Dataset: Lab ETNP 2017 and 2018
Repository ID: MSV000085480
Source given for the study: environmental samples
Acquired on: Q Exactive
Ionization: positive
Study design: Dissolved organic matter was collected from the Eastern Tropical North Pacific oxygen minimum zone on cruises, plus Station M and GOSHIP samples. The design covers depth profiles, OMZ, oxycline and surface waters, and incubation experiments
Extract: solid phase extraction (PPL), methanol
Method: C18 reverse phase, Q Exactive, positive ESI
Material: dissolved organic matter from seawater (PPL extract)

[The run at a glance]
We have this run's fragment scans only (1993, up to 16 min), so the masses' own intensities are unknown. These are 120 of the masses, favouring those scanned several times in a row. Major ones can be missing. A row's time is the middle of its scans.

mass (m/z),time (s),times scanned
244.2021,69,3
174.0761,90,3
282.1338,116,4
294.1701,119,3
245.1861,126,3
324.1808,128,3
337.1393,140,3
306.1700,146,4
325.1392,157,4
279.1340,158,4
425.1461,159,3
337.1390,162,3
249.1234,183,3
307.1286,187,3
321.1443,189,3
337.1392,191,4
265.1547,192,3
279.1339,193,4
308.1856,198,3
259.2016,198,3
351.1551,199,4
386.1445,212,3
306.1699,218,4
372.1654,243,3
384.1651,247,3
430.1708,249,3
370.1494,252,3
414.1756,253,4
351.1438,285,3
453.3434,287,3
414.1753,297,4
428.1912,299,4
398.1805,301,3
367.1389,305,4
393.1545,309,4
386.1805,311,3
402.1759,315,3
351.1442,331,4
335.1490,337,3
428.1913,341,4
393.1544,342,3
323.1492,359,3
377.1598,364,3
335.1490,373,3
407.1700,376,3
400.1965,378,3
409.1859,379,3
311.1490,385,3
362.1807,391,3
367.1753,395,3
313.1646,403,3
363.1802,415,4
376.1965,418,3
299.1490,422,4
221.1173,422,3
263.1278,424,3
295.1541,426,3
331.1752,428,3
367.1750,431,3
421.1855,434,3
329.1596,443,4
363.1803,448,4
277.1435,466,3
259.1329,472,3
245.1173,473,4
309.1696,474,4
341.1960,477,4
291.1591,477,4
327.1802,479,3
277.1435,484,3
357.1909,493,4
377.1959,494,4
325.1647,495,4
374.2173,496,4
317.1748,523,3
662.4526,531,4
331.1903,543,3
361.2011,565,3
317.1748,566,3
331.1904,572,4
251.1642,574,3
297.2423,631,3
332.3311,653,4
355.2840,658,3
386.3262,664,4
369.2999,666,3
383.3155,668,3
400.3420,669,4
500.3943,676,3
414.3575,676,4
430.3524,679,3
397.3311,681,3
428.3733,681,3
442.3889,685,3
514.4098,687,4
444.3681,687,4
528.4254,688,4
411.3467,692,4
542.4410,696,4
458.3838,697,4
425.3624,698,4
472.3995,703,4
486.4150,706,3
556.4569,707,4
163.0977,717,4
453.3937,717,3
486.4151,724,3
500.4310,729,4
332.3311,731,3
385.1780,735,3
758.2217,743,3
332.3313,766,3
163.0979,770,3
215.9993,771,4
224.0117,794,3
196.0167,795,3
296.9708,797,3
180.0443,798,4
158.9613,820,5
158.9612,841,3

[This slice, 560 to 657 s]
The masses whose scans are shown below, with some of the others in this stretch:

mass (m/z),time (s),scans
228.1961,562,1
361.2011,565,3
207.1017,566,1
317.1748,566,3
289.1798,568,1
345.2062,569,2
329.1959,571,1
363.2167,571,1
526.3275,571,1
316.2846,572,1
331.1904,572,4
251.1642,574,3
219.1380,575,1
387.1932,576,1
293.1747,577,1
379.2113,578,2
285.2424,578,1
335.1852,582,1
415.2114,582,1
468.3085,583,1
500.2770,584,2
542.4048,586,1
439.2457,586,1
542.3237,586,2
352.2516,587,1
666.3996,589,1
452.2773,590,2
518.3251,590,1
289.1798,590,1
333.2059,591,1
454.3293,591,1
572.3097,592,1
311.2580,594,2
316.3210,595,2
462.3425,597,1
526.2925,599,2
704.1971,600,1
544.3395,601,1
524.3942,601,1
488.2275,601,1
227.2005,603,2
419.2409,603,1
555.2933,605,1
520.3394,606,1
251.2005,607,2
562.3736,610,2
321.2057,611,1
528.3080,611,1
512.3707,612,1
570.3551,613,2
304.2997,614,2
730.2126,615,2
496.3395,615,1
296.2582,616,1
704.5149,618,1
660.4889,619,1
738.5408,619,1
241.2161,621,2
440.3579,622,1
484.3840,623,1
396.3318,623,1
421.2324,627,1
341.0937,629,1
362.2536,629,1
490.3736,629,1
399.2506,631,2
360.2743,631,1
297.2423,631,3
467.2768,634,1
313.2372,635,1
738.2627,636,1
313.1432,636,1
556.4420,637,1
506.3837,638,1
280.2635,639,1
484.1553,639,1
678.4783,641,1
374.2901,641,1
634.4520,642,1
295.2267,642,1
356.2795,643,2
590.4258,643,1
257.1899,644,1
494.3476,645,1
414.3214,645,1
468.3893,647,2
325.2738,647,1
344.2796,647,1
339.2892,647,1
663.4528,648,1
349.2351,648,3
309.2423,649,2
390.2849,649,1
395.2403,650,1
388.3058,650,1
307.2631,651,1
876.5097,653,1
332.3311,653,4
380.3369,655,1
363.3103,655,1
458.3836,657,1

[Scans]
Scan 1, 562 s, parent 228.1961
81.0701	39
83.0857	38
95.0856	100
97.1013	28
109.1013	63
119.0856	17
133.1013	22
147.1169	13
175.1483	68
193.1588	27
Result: The ion is C13H26NO2+. Confidence 1.00. Likely class: Fatty Acyls.
Peak formulas, by exact mass:
  81.0701 = C6H9+
  83.0857 = C6H11+
  95.0856 = C7H11+
  97.1013 = C7H13+
  109.1013 = C8H13+
  119.0856 = C9H11+
  133.1013 = C10H13+
  147.1169 = C11H15+
  175.1483 = C13H19+
  193.1588 = C13H21O+

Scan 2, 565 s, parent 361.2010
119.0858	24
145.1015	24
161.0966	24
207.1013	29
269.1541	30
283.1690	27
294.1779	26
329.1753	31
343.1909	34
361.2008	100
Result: The ion is C21H29O5+. Confidence 1.00.
Peak formulas, by exact mass:
  119.0858 = C9H11+
  145.1015 = C11H13+
  161.0966 = C11H13O+
  207.1013 = C12H15O3+
  269.1541 = C18H21O2+
  283.1690 = C19H23O2+
  329.1753 = C20H25O4+
  343.1909 = C21H27O4+
  361.2008 = precursor

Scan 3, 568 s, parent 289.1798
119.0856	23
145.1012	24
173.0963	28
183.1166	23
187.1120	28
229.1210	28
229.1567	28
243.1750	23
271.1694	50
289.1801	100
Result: The ion is C18H25O3+. Confidence 1.00.
Peak formulas, by exact mass:
  119.0856 = C9H11+
  145.1012 = C11H13+
  173.0963 = C12H13O+
  183.1166 = C14H15+
  187.1120 = C13H15O+
  243.1750 = C17H23O+
  271.1694 = C18H23O2+
  289.1801 = precursor

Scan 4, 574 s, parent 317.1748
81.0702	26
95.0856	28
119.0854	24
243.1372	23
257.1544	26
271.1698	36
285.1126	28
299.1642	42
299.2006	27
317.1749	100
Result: The ion is C19H25O4+. Confidence 0.99.
Peak formulas, by exact mass:
  81.0702 = C6H9+
  95.0856 = C7H11+
  119.0854 = C9H11+
  243.1372 = C16H19O2+
  257.1544 = C17H21O2+
  271.1698 = C18H23O2+
  299.1642 = C19H23O3+
  317.1749 = precursor

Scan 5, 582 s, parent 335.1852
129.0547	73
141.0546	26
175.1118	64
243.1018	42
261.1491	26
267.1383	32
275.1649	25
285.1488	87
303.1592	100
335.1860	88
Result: The ion is C19H27O5+. Confidence 1.00.
Peak formulas, by exact mass:
  129.0547 = C6H9O3+
  141.0546 = C7H9O3+
  175.1118 = C12H15O+
  261.1491 = C16H21O3+
  267.1383 = C18H19O2+
  275.1649 = C17H23O3+
  285.1488 = C18H21O3+
  303.1592 = C18H23O4+
  335.1860 = precursor

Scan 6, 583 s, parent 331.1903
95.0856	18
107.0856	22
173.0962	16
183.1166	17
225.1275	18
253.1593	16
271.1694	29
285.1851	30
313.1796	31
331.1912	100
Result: The ion is C20H27O4+. Confidence 1.00.
Peak formulas, by exact mass:
  95.0856 = C7H11+
  107.0856 = C8H11+
  173.0962 = C12H13O+
  183.1166 = C14H15+
  225.1275 = C16H17O+
  253.1593 = C18H21O+
  271.1694 = C18H23O2+
  285.1851 = C19H25O2+
  313.1796 = C20H25O3+
  331.1912 = precursor

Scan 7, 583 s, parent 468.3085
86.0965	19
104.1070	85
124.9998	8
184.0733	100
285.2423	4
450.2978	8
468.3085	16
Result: Fragments are those of a lysophosphatidylcholine. Mass fits LPC 14:0, C22H46NO7P, as [M+H]+.
Peak formulas, by exact mass:
  86.0965 = C5H12N+
  104.1070 = C5H14NO+
  124.9998 = C2H6O4P+
  184.0733 = C5H15NO4P+
  450.2978 = C22H45NO6P+
  468.3085 = precursor

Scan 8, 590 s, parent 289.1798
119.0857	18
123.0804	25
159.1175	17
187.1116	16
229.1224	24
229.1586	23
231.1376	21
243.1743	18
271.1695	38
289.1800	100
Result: The ion is C18H25O3+. Confidence 0.99.
Peak formulas, by exact mass:
  119.0857 = C9H11+
  123.0804 = C8H11O+
  159.1175 = C12H15+
  187.1116 = C13H15O+
  229.1224 = C15H17O2+
  229.1586 = C16H21O+
  231.1376 = C15H19O2+
  243.1743 = C17H23O+
  271.1695 = C18H23O2+
  289.1800 = precursor

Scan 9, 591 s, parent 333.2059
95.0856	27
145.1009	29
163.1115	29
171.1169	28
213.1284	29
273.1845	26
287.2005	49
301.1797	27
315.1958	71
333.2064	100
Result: The ion is C20H29O4+. Confidence 1.00.
Peak formulas, by exact mass:
  95.0856 = C7H11+
  145.1009 = C11H13+
  163.1115 = C11H15O+
  171.1169 = C13H15+
  213.1284 = C15H17O+
  273.1845 = C18H25O2+
  287.2005 = C19H27O2+
  301.1797 = C19H25O3+
  315.1958 = C20H27O3+
  333.2064 = precursor

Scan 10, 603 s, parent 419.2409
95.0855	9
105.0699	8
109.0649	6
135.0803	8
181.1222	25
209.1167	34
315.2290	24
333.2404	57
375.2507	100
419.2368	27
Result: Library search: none. Tentative formulas, best first: C22H36NaO6+, score 0.10. Losses from the precursor: CO2 to 375.2507, C3H2O3 to 333.2404. Fragments with one fitting formula: 135.0803 C9H11O+, 109.0649 C7H9O+, 105.0699 C8H9+, 95.0855 C7H11+.

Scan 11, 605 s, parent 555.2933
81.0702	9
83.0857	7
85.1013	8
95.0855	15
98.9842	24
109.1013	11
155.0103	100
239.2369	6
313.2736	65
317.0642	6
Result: Likely the lipid LPI 16:0 (C25H49O12P, [M+H-H2O]+). Confidence 0.81.
Peak formulas, by exact mass:
  81.0702 = C6H9+
  83.0857 = C6H11+
  85.1013 = C6H13+
  95.0855 = C7H11+
  98.9842 = H4O4P+
  109.1013 = C8H13+
  155.0103 = C3H8O5P+
  239.2369 = C16H31O+
  313.2736 = C19H37O3+
  317.0642 = C9H18O10P+

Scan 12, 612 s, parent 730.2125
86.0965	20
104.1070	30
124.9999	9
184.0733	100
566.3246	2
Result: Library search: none. No confident formula. Fragments with one fitting formula: 104.1070 C5H14NO+, 86.0965 C5H12N+. Possible markers: 104.1070 (choline).

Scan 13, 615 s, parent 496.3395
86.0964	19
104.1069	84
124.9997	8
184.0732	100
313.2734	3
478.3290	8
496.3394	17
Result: Lipid: LPC 16:0 (C24H50NO7P, [M+H]+). Branching and the place of the chain on the backbone are not determined.
Peak formulas, by exact mass:
  86.0964 = C5H12N+
  104.1069 = C5H14NO+
  124.9997 = C2H6O4P+
  184.0732 = C5H15NO4P+
  478.3290 = C24H49NO6P+
  496.3394 = precursor

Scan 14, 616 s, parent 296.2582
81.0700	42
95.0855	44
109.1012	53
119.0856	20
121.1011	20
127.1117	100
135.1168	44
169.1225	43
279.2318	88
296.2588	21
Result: The ion is C18H34NO2+. Confidence 0.98.
Peak formulas, by exact mass:
  81.0700 = C6H9+
  95.0855 = C7H11+
  109.1012 = C8H13+
  119.0856 = C9H11+
  121.1011 = C9H13+
  127.1117 = C8H15O+
  135.1168 = C10H15+
  169.1225 = C10H17O2+
  279.2318 = C18H31O2+
  296.2588 = precursor

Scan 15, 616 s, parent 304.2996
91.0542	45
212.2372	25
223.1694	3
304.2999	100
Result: [M]+ of C21H38N: Benzododecinium, CCCCCCCCCCCC[N+](C)(C)Cc1ccccc1, or an isomer much like it. Confidence 0.97. Likely class: Benzene and substituted derivatives.
Peak formulas, by exact mass:
  91.0542 = C7H7+
  212.2372 = C14H30N+
  304.2999 = precursor

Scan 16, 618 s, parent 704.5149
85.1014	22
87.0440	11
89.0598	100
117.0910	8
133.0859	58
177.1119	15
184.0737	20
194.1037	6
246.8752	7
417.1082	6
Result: [M+NH4]+ of C34H70O13; a weak lead is CCCCCCCCCCOCCOCCOCCOCCOCCOCCOCCOCCOCCOCCOCCOCCO or something close to it. Confidence 0.51. Likely class: Organooxygen compounds.
Peak formulas, by exact mass:
  85.1014 = C6H13+
  87.0440 = C4H7O2+
  89.0598 = C4H9O2+
  117.0910 = C6H13O2+
  133.0859 = C6H13O3+
  177.1119 = C8H17O4+

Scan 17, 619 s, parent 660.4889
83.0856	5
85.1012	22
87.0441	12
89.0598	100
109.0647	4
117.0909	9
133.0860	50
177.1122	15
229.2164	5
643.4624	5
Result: [M+NH4]+ of C32H66O12; a weak lead is CCCCCCCCCCOCCOCCOCCOCCOCCOCCOCCOCCOCCOCCOCCO or something close to it. Confidence 0.58. Likely class: Organooxygen compounds.
Peak formulas, by exact mass:
  83.0856 = C6H11+
  85.1012 = C6H13+
  87.0441 = C4H7O2+
  89.0598 = C4H9O2+
  117.0909 = C6H13O2+
  133.0860 = C6H13O3+
  177.1122 = C8H17O4+
  229.2164 = C14H29O2+
  643.4624 = C32H67O12+

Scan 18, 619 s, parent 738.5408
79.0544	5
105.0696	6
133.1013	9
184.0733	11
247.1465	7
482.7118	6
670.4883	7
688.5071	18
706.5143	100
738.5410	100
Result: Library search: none. No confident formula. Losses from the precursor: CH4O to 706.5143. Fragments with one fitting formula: 133.1013 C10H13+, 105.0696 C8H9+, 79.0544 C6H7+.

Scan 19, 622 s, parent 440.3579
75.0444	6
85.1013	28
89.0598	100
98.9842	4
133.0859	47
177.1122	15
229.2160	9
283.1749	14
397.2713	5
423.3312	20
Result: Likely formula C22H46O7 ([M+NH4]+, ion C22H50NO7+). Confidence 0.98. Likely class: Organooxygen compounds.
Peak formulas, by exact mass:
  75.0444 = C3H7O2+
  85.1013 = C6H13+
  89.0598 = C4H9O2+
  133.0859 = C6H13O3+
  177.1122 = C8H17O4+
  229.2160 = C14H29O2+
  283.1749 = C12H27O7+
  423.3312 = C22H47O7+
Ranked candidates for C22H46O7 [M+NH4]+:
  CCCCCCCCCCOCCOCCOCCOCCOCCOCCO 0.45
  CC(C)CCCCCCCOCCOCCOCCOCCOCCOCCO 0.06
  none of these 0.49

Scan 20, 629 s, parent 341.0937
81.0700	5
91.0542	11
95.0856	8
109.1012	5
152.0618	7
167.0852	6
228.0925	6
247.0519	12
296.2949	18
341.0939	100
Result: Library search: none. No confident formula. Fragments with one fitting formula: 109.1012 C8H13+, 95.0856 C7H11+, 91.0542 C7H7+, 81.0700 C6H9+. Possible markers: 91.0542 (benzyl or tropylium).

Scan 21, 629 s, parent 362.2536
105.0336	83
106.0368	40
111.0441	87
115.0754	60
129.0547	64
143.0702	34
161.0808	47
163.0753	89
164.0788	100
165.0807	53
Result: Likely formula C18H32O6 ([M+NH4]+, ion C18H36NO6+). Confidence 0.98. Likely class: Fatty Acyls.
Peak formulas, by exact mass:
  105.0336 = C7H5O+
  111.0441 = C6H7O2+
  115.0754 = C6H11O2+
  129.0547 = C6H9O3+
  143.0702 = C7H11O3+
  161.0808 = C7H13O4+
  163.0753 = C10H11O2+

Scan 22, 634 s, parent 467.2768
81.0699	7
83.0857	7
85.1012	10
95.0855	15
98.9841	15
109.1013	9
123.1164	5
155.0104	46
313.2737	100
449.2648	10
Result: Ion formula probably C22H44O8P+. Confidence 0.68.
Peak formulas, by exact mass:
  81.0699 = C6H9+
  83.0857 = C6H11+
  85.1012 = C6H13+
  95.0855 = C7H11+
  98.9841 = H4O4P+
  109.1013 = C8H13+
  123.1164 = C9H15+
  155.0104 = C3H8O5P+
  313.2737 = C19H37O3+

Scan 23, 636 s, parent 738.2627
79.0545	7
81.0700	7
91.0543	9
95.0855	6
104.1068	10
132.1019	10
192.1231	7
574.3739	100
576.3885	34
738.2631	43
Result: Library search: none. No confident formula. Fragments with one fitting formula: 132.1019 C6H14NO2+, 104.1068 C5H14NO+, 95.0855 C7H11+, 91.0543 C7H7+, 81.0700 C6H9+, 79.0545 C6H7+.

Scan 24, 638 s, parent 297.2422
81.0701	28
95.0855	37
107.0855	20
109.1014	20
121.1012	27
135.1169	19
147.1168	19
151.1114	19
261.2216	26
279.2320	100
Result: The ion is C18H33O3+. Confidence 1.00.
Peak formulas, by exact mass:
  81.0701 = C6H9+
  95.0855 = C7H11+
  107.0855 = C8H11+
  109.1014 = C8H13+
  121.1012 = C9H13+
  135.1169 = C10H15+
  147.1168 = C11H15+
  151.1114 = C10H15O+
  261.2216 = C18H29O+
  279.2320 = C18H31O2+

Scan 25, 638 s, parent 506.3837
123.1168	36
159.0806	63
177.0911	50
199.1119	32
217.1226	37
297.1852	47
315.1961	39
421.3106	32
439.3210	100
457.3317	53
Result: Likely formula C30H48O5 ([M+NH4]+, ion C30H52NO5+). Confidence 0.95.
Peak formulas, by exact mass:
  123.1168 = C9H15+
  159.0806 = C11H11O+
  177.0911 = C11H13O2+
  199.1119 = C14H15O+
  217.1226 = C14H17O2+
  421.3106 = C29H41O2+
  439.3210 = C29H43O3+
  457.3317 = C29H45O4+

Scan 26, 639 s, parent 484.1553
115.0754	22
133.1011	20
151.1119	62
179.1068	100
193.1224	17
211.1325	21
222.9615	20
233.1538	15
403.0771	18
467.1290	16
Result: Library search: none. No confident formula. Losses from the precursor: NH3 to 467.1290. Fragments with one fitting formula: 151.1119 C10H15O+, 133.1011 C10H13+, 115.0754 C6H11O2+.

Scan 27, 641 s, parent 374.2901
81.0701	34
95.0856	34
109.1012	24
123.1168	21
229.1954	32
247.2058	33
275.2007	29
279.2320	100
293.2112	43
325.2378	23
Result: Likely formula C20H36O5 ([M+NH4]+, ion C20H40NO5+). Confidence 0.99.
Peak formulas, by exact mass:
  81.0701 = C6H9+
  95.0856 = C7H11+
  109.1012 = C8H13+
  123.1168 = C9H15+
  229.1954 = C17H25+
  247.2058 = C17H27O+
  275.2007 = C18H27O2+
  279.2320 = C18H31O2+
  293.2112 = C18H29O3+
  325.2378 = C19H33O4+

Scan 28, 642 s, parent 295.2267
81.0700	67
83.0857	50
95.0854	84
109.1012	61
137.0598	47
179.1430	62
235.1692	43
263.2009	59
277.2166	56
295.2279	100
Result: The ion is C18H31O3+. Confidence 1.00.
Peak formulas, by exact mass:
  81.0700 = C6H9+
  83.0857 = C6H11+
  95.0854 = C7H11+
  109.1012 = C8H13+
  137.0598 = C8H9O2+
  179.1430 = C12H19O+
  235.1692 = C15H23O2+
  263.2009 = C17H27O2+
  277.2166 = C18H29O2+
  295.2279 = precursor

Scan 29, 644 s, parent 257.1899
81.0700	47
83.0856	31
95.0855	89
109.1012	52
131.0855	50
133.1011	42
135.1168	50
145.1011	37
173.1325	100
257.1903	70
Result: The ion is C18H25O+. Confidence 1.00.
Peak formulas, by exact mass:
  81.0700 = C6H9+
  83.0856 = C6H11+
  95.0855 = C7H11+
  109.1012 = C8H13+
  131.0855 = C10H11+
  133.1011 = C10H13+
  135.1168 = C10H15+
  145.1011 = C11H13+
  173.1325 = C13H17+
  257.1903 = precursor

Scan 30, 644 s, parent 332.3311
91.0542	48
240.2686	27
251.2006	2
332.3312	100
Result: The ion is C23H42N+. Confidence 1.00. Likely class: Benzene and substituted derivatives.
Peak formulas, by exact mass:
  91.0542 = C7H7+
  240.2686 = C16H34N+
  332.3312 = precursor

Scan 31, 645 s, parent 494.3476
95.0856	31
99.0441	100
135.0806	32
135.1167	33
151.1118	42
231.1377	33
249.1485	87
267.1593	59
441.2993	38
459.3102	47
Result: The ion is C28H48NO6+. Confidence 0.99.
Peak formulas, by exact mass:
  95.0856 = C7H11+
  99.0441 = C5H7O2+
  135.0806 = C9H11O+
  135.1167 = C10H15+
  151.1118 = C10H15O+
  231.1377 = C15H19O2+
  249.1485 = C15H21O3+
  267.1593 = C15H23O4+
  441.2993 = C28H41O4+
  459.3102 = C28H43O5+

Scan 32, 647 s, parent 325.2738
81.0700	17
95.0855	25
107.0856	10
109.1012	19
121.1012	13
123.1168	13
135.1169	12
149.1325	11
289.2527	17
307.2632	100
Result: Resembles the [M+H]+ spectrum of FA 18:2;O (m/z 297.2424); the precursor differs by +C2H4. That gives C20H36O3 ([M+H]+). The scaffold is a hypothesis.
Peak formulas, by exact mass:
  81.0700 = C6H9+
  95.0855 = C7H11+
  107.0856 = C8H11+
  109.1012 = C8H13+
  121.1012 = C9H13+
  123.1168 = C9H15+
  135.1169 = C10H15+
  149.1325 = C11H17+
  289.2527 = C20H33O+
  307.2632 = C20H35O2+

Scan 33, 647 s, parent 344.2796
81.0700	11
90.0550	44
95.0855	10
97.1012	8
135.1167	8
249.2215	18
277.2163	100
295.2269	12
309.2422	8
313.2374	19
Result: The ion is C19H38NO4+. Confidence 1.00.
Peak formulas, by exact mass:
  81.0700 = C6H9+
  95.0855 = C7H11+
  97.1012 = C7H13+
  135.1167 = C10H15+
  249.2215 = C17H29O+
  277.2163 = C18H29O2+
  295.2269 = C18H31O3+
  309.2422 = C19H33O3+
  313.2374 = C18H33O4+

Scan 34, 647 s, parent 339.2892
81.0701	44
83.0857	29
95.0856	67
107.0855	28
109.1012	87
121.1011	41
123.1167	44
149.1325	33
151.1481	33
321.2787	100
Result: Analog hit: FA 18:2 | [M+H]+ | delta +58.0419 | +C3H6O. That gives C21H38O3 ([M+H]+). The link is tentative.
Peak formulas, by exact mass:
  81.0701 = C6H9+
  83.0857 = C6H11+
  95.0856 = C7H11+
  107.0855 = C8H11+
  109.1012 = C8H13+
  121.1011 = C9H13+
  123.1167 = C9H15+
  149.1325 = C11H17+
  151.1481 = C11H19+
  321.2787 = C21H37O2+

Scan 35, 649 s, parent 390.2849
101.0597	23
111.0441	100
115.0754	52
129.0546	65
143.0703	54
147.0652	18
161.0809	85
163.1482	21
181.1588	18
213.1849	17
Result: Likely formula C20H36O6 ([M+NH4]+, ion C20H40NO6+). Confidence 1.00. Likely class: Fatty Acyls.
Peak formulas, by exact mass:
  101.0597 = C5H9O2+
  111.0441 = C6H7O2+
  115.0754 = C6H11O2+
  129.0546 = C6H9O3+
  143.0703 = C7H11O3+
  147.0652 = C6H11O4+
  161.0809 = C7H13O4+
  163.1482 = C12H19+
  181.1588 = C12H21O+
  213.1849 = C13H25O2+

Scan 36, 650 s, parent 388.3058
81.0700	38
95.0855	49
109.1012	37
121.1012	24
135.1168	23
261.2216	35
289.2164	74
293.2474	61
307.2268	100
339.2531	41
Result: Likely formula C21H38O5 ([M+NH4]+, ion C21H42NO5+). Confidence 0.97.
Peak formulas, by exact mass:
  81.0700 = C6H9+
  95.0855 = C7H11+
  109.1012 = C8H13+
  121.1012 = C9H13+
  135.1168 = C10H15+
  261.2216 = C18H29O+
  289.2164 = C19H29O2+
  293.2474 = C19H33O2+
  307.2268 = C19H31O3+
  339.2531 = C20H35O4+

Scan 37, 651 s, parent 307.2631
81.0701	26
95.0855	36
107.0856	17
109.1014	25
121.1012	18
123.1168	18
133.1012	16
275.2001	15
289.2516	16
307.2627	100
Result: Elutes with scan 32, and the two masses fit one molecule, C20H36O3, as [M+H]+ there and [M+H-H2O]+ here. The ion is then C20H35O2+.
Peak formulas, by exact mass:
  81.0701 = C6H9+
  95.0855 = C7H11+
  107.0856 = C8H11+
  109.1014 = C8H13+
  121.1012 = C9H13+
  123.1168 = C9H15+
  133.1012 = C10H13+
  307.2627 = precursor

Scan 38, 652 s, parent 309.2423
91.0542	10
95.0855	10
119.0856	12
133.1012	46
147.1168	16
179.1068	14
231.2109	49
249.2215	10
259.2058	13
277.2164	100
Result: The ion is C19H33O3+. Confidence 1.00.
Peak formulas, by exact mass:
  91.0542 = C7H7+
  95.0855 = C7H11+
  119.0856 = C9H11+
  133.1012 = C10H13+
  147.1168 = C11H15+
  179.1068 = C11H15O2+
  231.2109 = C17H27+
  249.2215 = C17H29O+
  259.2058 = C18H27O+
  277.2164 = C18H29O2+

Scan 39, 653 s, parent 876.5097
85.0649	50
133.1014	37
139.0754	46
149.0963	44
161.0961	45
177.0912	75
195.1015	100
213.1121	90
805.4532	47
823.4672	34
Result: [M+NH4]+ of C47H70O14; a weak lead is CC1=CC(C)CC2(C)CCC(O2)C23CCC(C)(CC(O2)C2OC(C)(CC2=O)C2OC4(CCCC(O4)C(C)C(=O)OC4CC(C5(O)OCCC(C)C5O)OC4C=C1)CCC2O)O3 or something close to it. Confidence 0.51.
Peak formulas, by exact mass:
  85.0649 = C5H9O+
  133.1014 = C10H13+
  139.0754 = C8H11O2+
  149.0963 = C10H13O+
  161.0961 = C11H13O+
  177.0912 = C11H13O2+
  195.1015 = C11H15O3+
  213.1121 = C11H17O4+
  805.4532 = C47H65O11+

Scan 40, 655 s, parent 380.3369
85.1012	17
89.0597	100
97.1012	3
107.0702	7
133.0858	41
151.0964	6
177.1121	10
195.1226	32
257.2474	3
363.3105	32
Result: [M+NH4]+ of C20H42O5; probably 3,6,9,12-Tetraoxatetracosan-1-ol, CCCCCCCCCCCCOCCOCCOCCOCCO or a near isomer. Confidence 0.83. Likely class: Organooxygen compounds.
Peak formulas, by exact mass:
  85.1012 = C6H13+
  107.0702 = C4H11O3+
  151.0964 = C6H15O4+
  195.1226 = C8H19O5+
  363.3105 = C20H43O5+

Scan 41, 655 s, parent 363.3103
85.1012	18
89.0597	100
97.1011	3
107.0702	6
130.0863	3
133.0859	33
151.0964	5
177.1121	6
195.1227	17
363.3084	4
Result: Appears at about the same time as scan 40, and together they fit one molecule, C20H42O5, as [M+NH4]+ there and [M+H]+ here. The ion is then C20H43O5+.
Peak formulas, by exact mass:
  85.1012 = C6H13+
  107.0702 = C4H11O3+
  151.0964 = C6H15O4+
  195.1227 = C8H19O5+
  363.3084 = precursor

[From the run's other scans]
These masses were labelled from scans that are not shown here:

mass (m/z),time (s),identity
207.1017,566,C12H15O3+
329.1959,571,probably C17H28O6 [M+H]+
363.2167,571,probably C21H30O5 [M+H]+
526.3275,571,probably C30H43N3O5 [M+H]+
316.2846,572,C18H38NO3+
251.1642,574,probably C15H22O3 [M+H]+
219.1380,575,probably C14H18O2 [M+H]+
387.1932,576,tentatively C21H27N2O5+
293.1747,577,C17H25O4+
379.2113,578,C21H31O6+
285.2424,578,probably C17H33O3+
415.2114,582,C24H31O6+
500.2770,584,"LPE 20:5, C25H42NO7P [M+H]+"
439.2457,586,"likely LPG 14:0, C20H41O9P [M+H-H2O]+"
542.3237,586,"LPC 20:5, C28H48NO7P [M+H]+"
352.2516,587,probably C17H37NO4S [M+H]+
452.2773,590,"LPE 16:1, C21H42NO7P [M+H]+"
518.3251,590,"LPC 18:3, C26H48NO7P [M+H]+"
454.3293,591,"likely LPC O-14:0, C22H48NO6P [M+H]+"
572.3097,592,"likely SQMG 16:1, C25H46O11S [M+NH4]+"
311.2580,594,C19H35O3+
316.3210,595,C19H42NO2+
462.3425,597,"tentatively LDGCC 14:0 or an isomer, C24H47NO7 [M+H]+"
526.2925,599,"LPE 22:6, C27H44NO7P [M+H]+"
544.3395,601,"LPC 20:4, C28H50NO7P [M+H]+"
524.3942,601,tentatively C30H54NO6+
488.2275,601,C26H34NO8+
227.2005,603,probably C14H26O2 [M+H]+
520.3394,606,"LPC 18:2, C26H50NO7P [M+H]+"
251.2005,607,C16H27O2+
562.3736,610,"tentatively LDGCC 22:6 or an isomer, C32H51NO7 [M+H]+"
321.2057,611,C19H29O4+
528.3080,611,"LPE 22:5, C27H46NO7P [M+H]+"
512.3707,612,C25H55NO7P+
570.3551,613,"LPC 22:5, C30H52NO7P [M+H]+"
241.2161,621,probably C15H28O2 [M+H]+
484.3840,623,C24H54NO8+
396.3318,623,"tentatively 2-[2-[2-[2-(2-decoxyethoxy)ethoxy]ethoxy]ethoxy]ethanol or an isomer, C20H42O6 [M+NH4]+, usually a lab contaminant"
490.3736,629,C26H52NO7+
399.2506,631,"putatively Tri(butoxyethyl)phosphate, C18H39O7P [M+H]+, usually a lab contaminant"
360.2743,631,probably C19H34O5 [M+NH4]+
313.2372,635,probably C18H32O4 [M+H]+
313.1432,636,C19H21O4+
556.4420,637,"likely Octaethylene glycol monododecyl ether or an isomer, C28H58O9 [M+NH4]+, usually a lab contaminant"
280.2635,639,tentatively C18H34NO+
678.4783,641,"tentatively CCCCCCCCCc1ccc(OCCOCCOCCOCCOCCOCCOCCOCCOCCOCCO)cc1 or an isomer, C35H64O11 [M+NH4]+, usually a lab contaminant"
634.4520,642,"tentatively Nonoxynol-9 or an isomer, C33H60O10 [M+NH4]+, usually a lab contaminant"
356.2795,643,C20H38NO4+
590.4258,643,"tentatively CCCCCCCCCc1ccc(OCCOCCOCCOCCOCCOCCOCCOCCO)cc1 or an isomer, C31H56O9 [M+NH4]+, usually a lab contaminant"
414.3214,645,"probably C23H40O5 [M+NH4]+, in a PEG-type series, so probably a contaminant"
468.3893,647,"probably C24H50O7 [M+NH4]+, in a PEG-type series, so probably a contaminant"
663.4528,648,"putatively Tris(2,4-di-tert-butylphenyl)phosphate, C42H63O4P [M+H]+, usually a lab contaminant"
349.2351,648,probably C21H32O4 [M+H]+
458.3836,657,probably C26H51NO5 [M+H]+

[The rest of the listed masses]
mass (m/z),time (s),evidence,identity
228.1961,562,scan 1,C13H26NO2+
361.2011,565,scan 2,C21H29O5+
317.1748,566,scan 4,C19H25O4+
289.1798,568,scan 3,C18H25O3+
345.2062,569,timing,probably [M+H-H2O]+ of the molecule that gives 363.2167 (C21H30O5)
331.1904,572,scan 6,C20H27O4+
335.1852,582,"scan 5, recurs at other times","C19H27O5+ (perhaps background, or a peak's tail)"
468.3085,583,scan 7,"LPC 14:0, C22H46NO7P [M+H]+"
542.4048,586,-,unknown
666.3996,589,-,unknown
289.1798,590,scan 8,C18H25O3+
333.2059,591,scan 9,C20H29O4+
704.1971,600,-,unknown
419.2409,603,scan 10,unknown
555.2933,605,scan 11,"likely LPI 16:0, C25H49O12P [M+H-H2O]+"
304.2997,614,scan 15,"Benzododecinium or an isomer, C21H38N [M]+, usually a lab contaminant"
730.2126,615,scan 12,unknown
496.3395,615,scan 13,"LPC 16:0, C24H50NO7P [M+H]+"
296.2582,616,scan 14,C18H34NO2+
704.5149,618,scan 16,"tentatively CCCCCCCCCCOCCOCCOCCOCCOCCOCCOCCOCCOCCOCCOCCOCCO or an isomer, C34H70O13 [M+NH4]+, usually a lab contaminant"
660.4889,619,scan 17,"tentatively CCCCCCCCCCOCCOCCOCCOCCOCCOCCOCCOCCOCCOCCOCCO or an isomer, C32H66O12 [M+NH4]+, usually a lab contaminant"
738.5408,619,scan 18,unknown
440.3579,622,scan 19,probably C22H46O7 [M+NH4]+
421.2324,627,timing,"probably [M+Na]+ of the molecule that gives 399.2506 (putatively Tri(butoxyethyl)phosphate), usually a lab contaminant"
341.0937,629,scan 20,unknown
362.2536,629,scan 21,probably C18H32O6 [M+NH4]+
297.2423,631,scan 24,C18H33O3+
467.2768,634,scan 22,tentatively C22H44O8P+
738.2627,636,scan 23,unknown
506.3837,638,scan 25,probably C30H48O5 [M+NH4]+
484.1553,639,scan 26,unknown
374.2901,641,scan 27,probably C20H36O5 [M+NH4]+
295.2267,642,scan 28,C18H31O3+
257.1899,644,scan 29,C18H25O+
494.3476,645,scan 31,C28H48NO6+
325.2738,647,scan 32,probably C20H36O3 [M+H]+
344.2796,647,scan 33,C19H38NO4+
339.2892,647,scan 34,probably C21H38O3 [M+H]+
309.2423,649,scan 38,C19H33O3+
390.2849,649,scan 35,probably C20H36O6 [M+NH4]+
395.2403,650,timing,probably [M+Na]+ of the molecule that gives 390.2849 (C20H36O6)
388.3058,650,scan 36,probably C21H38O5 [M+NH4]+
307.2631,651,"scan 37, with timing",probably [M+H-H2O]+ of the molecule that gives 325.2738 (C20H36O3)
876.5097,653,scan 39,"tentatively CC1=CC(C)CC2(C)CCC(O2)C23CCC(C)(CC(O2)C2OC(C)(CC2=O)C2OC4(CCCC(O4)C(C)C(=O)OC4CC(C5(O)OCCC(C)C5O)OC4C=C1)CCC2O)O3 or an isomer, C47H70O14 [M+NH4]+"
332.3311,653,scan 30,C23H42N+
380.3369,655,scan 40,"likely 3,6,9,12-Tetraoxatetracosan-1-ol or an isomer, C20H42O5 [M+NH4]+, usually a lab contaminant"
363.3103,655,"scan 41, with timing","probably [M+H]+ of the molecule that gives 380.3369 (likely 3,6,9,12-Tetraoxatetracosan-1-ol or an isomer), usually a lab contaminant"

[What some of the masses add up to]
- At 571 s, 2 masses probably come from one molecule, C21H30O5: 363.2167 [M+H]+ and 345.2062 [M+H-H2O]+.
- At 631 s, 2 masses probably come from one molecule, putatively Tri(butoxyethyl)phosphate (C18H39O7P), usually a lab contaminant: 399.2506 [M+H]+ and 421.2324 [M+Na]+.
- At 647 s, 2 masses probably come from one molecule, C20H36O3: 325.2738 [M+H]+ and 307.2631 [M+H-H2O]+.
- At 649 s, 2 masses probably come from one molecule, C20H36O6: 390.2849 [M+NH4]+ and 395.2403 [M+Na]+.
- At 655 s, 2 masses probably come from one molecule, likely 3,6,9,12-Tetraoxatetracosan-1-ol or an isomer (C20H42O5), usually a lab contaminant: 380.3369 [M+NH4]+ and 363.3103 [M+H]+.